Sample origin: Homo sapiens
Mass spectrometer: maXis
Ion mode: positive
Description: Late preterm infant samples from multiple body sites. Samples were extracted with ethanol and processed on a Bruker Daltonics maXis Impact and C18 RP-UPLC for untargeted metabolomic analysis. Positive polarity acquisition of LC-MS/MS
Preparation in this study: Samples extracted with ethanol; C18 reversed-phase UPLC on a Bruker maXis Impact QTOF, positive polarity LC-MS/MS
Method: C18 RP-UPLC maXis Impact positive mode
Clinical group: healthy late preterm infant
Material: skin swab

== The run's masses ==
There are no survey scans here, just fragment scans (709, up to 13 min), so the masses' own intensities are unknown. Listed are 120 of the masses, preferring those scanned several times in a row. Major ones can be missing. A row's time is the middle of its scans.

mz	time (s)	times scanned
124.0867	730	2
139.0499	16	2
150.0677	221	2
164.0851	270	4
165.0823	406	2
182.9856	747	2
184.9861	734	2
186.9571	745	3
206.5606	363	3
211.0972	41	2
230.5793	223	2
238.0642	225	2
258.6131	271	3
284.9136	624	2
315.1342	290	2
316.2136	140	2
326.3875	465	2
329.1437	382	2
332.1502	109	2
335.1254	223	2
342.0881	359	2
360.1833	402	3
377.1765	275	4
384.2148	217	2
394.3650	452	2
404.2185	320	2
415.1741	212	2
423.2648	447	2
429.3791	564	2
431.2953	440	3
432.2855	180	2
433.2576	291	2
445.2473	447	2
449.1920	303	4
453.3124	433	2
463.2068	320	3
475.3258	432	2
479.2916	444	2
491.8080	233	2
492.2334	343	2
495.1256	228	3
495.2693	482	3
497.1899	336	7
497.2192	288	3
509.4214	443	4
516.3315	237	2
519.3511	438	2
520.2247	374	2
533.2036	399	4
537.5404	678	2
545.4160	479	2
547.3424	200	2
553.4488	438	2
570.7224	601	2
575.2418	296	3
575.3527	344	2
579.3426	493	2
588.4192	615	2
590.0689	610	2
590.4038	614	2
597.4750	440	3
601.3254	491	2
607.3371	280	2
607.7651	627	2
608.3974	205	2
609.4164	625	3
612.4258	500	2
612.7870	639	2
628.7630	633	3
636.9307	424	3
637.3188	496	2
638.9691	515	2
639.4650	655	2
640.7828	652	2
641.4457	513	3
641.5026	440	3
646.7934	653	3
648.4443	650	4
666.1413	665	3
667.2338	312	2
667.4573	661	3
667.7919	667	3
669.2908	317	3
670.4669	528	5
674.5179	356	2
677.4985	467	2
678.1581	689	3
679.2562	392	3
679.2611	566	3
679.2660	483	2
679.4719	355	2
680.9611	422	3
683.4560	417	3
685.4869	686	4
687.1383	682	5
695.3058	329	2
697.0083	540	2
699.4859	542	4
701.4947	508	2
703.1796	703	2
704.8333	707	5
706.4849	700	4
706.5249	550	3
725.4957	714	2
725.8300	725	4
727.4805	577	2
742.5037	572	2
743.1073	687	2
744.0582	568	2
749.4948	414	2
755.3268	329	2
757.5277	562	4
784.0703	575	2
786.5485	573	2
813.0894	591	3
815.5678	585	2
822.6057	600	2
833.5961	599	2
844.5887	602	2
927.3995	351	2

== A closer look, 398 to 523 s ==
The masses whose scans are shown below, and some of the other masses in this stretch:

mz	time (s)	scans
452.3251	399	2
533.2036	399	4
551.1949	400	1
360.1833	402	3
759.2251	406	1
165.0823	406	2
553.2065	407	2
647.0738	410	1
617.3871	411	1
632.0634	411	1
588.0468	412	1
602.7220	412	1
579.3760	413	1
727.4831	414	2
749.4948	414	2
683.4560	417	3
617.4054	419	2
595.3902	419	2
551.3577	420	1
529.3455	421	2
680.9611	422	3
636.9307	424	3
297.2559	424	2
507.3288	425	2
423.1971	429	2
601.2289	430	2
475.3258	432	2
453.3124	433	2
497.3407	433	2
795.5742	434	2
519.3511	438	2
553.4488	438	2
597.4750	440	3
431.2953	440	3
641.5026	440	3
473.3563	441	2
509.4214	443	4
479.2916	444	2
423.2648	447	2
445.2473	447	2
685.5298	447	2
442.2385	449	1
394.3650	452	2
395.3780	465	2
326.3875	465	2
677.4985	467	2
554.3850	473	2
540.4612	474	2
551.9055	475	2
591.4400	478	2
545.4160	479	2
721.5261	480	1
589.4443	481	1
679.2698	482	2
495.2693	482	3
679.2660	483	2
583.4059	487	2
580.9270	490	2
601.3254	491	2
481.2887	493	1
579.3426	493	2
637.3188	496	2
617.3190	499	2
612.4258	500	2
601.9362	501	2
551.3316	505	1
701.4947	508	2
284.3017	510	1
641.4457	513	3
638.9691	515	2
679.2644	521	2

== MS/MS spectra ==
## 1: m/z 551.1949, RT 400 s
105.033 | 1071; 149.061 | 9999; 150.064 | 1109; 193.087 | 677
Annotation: Ion formula probably C30H31O10+. A better scan would help confirm this.
Annotated peaks:
  193.087 = C11H13O3+
  149.061 = C9H9O2+
  105.033 = C7H5O+

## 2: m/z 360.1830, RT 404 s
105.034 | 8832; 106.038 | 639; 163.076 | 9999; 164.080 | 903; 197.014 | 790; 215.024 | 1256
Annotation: [M+NH4]+ of C20H22O5; best candidate, uncertain: Di(propylene glycol) dibenzoate, CC(COCC(C)OC(=O)c1ccccc1)OC(=O)c1ccccc1. Likely class: Benzene and substituted derivatives.
Annotated peaks:
  163.076 = C10H11O2+
  105.034 = C7H5O+
Possible structures for C20H22O5 [M+NH4]+ (probability):
  Di(propylene glycol) dibenzoate, CC(COCC(C)OC(=O)c1ccccc1)OC(=O)c1ccccc1, p=0.62
  2-(2-benzoyloxypropoxy)propyl benzoate, CC(COC(=O)c1ccccc1)OCC(C)OC(=O)c1ccccc1, p=0.14
  2-(1-benzoyloxypropan-2-yloxy)propyl benzoate, CC(COC(=O)c1ccccc1)OC(C)COC(=O)c1ccccc1, p=0.06
  3-(3-benzoyloxypropoxy)propyl benzoate, O=C(OCCCOCCCOC(=O)c1ccccc1)c1ccccc1, p=0.04
  other, p=0.14

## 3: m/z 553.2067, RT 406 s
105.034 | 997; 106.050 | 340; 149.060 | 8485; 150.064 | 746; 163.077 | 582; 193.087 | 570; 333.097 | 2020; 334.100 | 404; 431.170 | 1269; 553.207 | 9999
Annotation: Ion C28H34NaO10+, likely [M+Na]+ of C28H34O10; structure open.
Annotated peaks:
  553.207 = C28H34NaO10+ (precursor)
  193.087 = C11H13O3+
  163.077 = C10H11O2+
  149.060 = C9H9O2+
  105.034 = C7H5O+

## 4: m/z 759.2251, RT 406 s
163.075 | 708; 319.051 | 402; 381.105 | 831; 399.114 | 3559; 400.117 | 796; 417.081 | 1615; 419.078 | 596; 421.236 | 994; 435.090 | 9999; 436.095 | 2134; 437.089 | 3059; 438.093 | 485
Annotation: Tentative formulas, best first: C40H39O15+, score 0.09.

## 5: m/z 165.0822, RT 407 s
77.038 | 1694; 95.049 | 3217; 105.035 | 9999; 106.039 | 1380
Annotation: Ion formula probably C10H11O2+. What was isolated is the M+2 isotope of that ion.

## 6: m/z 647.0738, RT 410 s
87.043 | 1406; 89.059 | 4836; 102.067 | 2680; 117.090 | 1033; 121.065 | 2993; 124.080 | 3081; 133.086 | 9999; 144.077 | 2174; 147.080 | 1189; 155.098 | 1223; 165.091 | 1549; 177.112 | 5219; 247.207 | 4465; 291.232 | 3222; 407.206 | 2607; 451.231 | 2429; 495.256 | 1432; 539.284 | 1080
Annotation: Low-mass fragments fit 89.059 C4H9O2+, 87.043 C4H7O2+.

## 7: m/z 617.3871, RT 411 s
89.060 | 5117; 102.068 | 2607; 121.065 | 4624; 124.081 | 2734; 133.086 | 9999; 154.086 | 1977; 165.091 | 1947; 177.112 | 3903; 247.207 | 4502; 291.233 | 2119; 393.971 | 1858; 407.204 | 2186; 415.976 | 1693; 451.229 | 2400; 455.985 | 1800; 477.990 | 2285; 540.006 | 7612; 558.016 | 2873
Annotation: Low-mass fragments fit 89.060 C4H9O2+.

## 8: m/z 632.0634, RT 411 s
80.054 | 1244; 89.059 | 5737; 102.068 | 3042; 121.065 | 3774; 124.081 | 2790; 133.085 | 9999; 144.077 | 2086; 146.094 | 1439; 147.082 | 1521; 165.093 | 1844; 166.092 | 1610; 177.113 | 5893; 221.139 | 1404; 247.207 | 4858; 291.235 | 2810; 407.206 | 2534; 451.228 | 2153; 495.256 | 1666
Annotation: Low-mass fragments fit 89.059 C4H9O2+.

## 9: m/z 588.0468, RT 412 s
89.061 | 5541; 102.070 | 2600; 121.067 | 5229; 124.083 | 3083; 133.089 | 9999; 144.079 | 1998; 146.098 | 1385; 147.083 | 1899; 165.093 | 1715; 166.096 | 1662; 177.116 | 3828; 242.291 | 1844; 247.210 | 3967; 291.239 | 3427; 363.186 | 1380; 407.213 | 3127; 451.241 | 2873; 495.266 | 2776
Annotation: Low-mass fragments fit 89.061 C4H9O2+.

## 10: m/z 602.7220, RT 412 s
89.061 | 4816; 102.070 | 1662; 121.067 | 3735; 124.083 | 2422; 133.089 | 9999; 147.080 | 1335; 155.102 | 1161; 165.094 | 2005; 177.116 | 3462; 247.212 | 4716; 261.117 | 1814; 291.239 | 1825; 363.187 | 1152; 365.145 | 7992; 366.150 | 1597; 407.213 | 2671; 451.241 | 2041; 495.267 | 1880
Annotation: Low-mass fragments fit 89.061 C4H9O2+.

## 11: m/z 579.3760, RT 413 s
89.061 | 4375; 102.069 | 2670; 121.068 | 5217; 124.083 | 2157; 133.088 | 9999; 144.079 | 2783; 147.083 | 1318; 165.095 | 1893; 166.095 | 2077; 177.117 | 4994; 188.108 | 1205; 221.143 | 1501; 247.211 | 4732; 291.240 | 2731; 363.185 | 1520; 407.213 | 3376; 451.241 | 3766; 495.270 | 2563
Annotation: Low-mass fragments fit 89.061 C4H9O2+.

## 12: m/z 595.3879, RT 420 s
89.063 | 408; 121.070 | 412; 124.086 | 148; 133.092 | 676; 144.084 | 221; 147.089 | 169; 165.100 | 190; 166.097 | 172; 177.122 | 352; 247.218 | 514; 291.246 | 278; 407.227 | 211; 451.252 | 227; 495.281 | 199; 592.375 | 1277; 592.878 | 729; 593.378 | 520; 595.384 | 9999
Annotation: Ion formula probably C31H56NaO9+. A better scan would help confirm this.

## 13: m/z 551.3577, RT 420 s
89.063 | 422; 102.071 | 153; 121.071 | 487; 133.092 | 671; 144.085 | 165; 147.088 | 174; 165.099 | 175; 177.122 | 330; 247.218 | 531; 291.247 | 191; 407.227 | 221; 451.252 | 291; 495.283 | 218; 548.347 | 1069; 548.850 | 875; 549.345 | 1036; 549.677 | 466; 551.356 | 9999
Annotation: Ion formula probably C29H52NaO8+. Another ion of the same compound would help confirm this.

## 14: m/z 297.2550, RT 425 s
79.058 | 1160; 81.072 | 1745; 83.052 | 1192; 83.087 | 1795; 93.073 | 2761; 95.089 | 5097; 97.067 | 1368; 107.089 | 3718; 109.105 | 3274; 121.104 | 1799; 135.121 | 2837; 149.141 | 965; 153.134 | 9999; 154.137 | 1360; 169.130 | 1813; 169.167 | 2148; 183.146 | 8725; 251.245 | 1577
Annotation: Low-mass fragments fit 83.087 C6H11+.

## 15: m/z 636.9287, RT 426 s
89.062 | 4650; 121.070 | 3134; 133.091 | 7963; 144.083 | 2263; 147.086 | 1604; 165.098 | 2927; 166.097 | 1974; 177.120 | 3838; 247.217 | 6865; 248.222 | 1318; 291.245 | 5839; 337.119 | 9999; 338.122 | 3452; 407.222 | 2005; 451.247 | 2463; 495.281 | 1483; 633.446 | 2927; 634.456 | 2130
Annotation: Unassigned.

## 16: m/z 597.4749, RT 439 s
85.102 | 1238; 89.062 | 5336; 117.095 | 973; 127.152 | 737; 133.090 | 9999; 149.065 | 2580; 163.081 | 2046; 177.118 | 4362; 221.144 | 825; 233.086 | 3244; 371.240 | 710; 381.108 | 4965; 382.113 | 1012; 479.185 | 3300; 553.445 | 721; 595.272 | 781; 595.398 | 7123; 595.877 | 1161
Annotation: Low-mass fragments fit 89.062 C4H9O2+, 85.102 C6H13+.

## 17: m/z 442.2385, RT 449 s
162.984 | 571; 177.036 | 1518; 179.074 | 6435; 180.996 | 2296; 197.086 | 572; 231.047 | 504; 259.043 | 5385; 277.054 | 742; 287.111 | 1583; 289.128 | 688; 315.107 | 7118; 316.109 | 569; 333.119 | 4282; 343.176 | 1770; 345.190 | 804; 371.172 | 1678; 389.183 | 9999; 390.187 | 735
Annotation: Tentative formulas, best first: C26H36NO3S+, score 0.12.

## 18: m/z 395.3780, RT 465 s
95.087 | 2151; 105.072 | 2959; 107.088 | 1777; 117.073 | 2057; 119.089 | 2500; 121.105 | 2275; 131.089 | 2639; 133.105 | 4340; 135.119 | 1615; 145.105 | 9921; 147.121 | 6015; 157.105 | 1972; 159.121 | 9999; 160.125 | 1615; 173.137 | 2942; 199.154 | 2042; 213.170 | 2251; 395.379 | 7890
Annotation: Low-mass fragments fit 95.087 C7H11+.

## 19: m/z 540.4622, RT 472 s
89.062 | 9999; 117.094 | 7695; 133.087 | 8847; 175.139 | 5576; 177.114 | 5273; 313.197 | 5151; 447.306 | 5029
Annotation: Ion formula probably C32H62NO5+.
Possible structures for C32H58O5 [M+NH4]+ (probability):
  2-[2-[2-[2-(4-octadecylphenoxy)ethoxy]ethoxy]ethoxy]ethanol, CCCCCCCCCCCCCCCCCCc1ccc(OCCOCCOCCOCCO)cc1, p=0.14
  other, p=0.86

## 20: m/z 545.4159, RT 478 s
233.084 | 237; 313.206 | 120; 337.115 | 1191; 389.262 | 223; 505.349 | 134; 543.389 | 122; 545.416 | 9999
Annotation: Ion formula probably C32H58NaO5+. Another ion of the same compound would help confirm this.

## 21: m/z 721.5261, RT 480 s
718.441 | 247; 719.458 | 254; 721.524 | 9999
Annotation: Ion formula probably C40H74NaO9+. Another ion of the same compound would help confirm this.

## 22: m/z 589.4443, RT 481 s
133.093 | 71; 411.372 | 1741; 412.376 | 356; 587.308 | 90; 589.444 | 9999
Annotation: Tentative formulas, best first: C31H61N2O8+, score 0.11.

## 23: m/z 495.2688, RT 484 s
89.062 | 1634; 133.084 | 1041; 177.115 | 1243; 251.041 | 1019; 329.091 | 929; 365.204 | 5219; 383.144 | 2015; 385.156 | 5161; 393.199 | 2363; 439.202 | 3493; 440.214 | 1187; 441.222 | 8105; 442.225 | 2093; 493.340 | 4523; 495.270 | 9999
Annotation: Ion C30H40O4P+, likely [M+H]+ of C30H39O4P; structure open. A better scan would help confirm this.
Annotated peaks:
  495.270 = C30H40O4P+ (precursor)
  441.222 = C26H34O4P+ loss of C4H6
  439.202 = C26H32O4P+ loss of C4H8
  385.156 = C22H26O4P+
  383.144 = C22H24O4P+
  329.091 = C18H18O4P+
Possible structures for C30H39O4P [M+H]+ (probability):
  tris(4-tert-butylphenyl) phosphate, CC(C)(C)c1ccc(OP(=O)(Oc2ccc(C(C)(C)C)cc2)Oc2ccc(C(C)(C)C)cc2)cc1, p=0.33
  tris[4-(2-methylpropyl)phenyl] phosphate, CC(C)Cc1ccc(OP(=O)(Oc2ccc(CC(C)C)cc2)Oc2ccc(CC(C)C)cc2)cc1, p=0.10
  other, p=0.57

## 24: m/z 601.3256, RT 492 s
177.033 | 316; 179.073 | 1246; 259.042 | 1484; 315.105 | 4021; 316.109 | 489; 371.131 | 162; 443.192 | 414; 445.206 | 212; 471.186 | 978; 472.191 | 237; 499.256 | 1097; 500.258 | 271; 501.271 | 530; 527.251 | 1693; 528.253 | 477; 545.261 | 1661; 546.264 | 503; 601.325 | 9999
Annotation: Tentative formulas, best first: C30H49O12+, score 0.16. Neutral losses: C4H8 to 545.261.

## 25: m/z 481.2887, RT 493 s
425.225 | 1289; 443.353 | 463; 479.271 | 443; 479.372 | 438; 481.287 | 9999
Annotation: Ion formula probably C32H37N2O2+. A better scan would help confirm this.

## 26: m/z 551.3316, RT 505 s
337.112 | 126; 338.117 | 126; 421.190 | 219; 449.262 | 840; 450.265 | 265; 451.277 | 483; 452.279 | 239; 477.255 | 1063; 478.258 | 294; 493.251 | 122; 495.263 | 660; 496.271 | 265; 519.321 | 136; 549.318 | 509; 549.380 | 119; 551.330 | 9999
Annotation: Ion formula probably C33H44FN2O4+. A better scan would help confirm this.
Annotated peaks:
  551.330 = C33H44FN2O4+ (precursor)
  519.321 = C32H43N2O4+ loss of CHF
  495.263 = C29H36FN2O4+ loss of C4H8
  493.251 = C29H34FN2O4+ loss of C4H10
  477.255 = C29H34FN2O3+ loss of C4H10O
  421.190 = C25H26FN2O3+
  338.117 = C20H17FNO3+
Possible structures for C33H43FN2O4 [M+H]+ (probability):
  Cc1nc2c(cc(C3CCC(C)(C)CC3)n2C)c(-c2cc(F)c3c(c2C)CCCO3)c1C(OC(C)(C)C)C(=O)O, p=0.27
  other, p=0.73

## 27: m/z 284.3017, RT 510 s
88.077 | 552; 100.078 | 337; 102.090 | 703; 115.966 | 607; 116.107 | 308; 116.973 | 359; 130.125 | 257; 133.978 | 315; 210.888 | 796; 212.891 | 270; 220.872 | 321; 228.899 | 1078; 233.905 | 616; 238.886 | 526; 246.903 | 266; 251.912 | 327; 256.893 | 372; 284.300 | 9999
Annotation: Likely inorganic or metal-containing ion. A better scan would help confirm this.

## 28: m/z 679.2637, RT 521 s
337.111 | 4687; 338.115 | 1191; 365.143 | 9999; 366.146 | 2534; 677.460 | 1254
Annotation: Tentative formulas, best first: C33H43O15+, score 0.21.

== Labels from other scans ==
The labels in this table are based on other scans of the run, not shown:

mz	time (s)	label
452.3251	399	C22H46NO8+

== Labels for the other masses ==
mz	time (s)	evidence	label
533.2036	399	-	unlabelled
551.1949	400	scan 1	tentatively C30H31O10+
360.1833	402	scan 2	tentatively Di(propylene glycol) dibenzoate, C20H22O5 [M+NH4]+, usually a lab contaminant
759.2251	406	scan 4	unlabelled
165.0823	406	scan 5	perhaps an isotope peak of C10H11O2+
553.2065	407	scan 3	probably C28H34O10 [M+Na]+
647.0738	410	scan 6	unlabelled
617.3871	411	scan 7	unlabelled
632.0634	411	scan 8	unlabelled
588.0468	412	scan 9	unlabelled
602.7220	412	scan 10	unlabelled
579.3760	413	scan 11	unlabelled
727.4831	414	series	likely an ethoxylated polymer, one of a series 44.026 Da apart in neutral mass
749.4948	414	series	likely an ethoxylated polymer, one of a series 44.026 Da apart in neutral mass
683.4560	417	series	likely an ethoxylated polymer, one of a series 44.026 Da apart in neutral mass
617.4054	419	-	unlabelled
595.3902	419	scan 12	tentatively C31H56NaO9+
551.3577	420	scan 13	tentatively C29H52NaO8+
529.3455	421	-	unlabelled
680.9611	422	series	likely an ethoxylated polymer, one of a series 44.026 Da apart in neutral mass
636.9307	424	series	likely an ethoxylated polymer, one of a series 44.026 Da apart in neutral mass
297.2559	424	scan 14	unlabelled
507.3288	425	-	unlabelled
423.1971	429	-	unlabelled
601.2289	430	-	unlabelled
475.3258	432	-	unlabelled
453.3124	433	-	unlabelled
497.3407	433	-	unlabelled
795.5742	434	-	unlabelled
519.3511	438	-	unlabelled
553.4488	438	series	likely an ethoxylated polymer, one of a series 44.026 Da apart in neutral mass
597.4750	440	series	likely an ethoxylated polymer, one of a series 44.026 Da apart in neutral mass
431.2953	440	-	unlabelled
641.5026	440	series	likely an ethoxylated polymer, one of a series 44.026 Da apart in neutral mass
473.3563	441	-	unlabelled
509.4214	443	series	likely an ethoxylated polymer, one of a series 44.026 Da apart in neutral mass
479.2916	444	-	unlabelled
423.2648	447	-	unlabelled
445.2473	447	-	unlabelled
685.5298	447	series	likely an ethoxylated polymer, one of a series 44.026 Da apart in neutral mass
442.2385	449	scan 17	unlabelled
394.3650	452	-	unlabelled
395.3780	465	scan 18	unlabelled
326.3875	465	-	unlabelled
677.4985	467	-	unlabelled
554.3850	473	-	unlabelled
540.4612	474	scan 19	tentatively C32H62NO5+
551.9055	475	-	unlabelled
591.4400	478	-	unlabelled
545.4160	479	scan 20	tentatively C32H58NaO5+
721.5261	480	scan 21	tentatively C40H74NaO9+
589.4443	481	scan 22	unlabelled
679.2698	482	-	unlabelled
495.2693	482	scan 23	probably C30H39O4P [M+H]+
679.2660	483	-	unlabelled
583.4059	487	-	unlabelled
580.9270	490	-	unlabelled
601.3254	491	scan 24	unlabelled
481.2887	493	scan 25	tentatively C32H37N2O2+
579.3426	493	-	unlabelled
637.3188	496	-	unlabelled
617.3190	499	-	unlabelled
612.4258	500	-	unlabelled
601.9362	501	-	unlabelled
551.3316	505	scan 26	tentatively C33H44FN2O4+
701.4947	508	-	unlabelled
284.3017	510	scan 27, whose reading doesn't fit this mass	unlabelled
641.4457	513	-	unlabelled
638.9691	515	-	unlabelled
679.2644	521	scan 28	unlabelled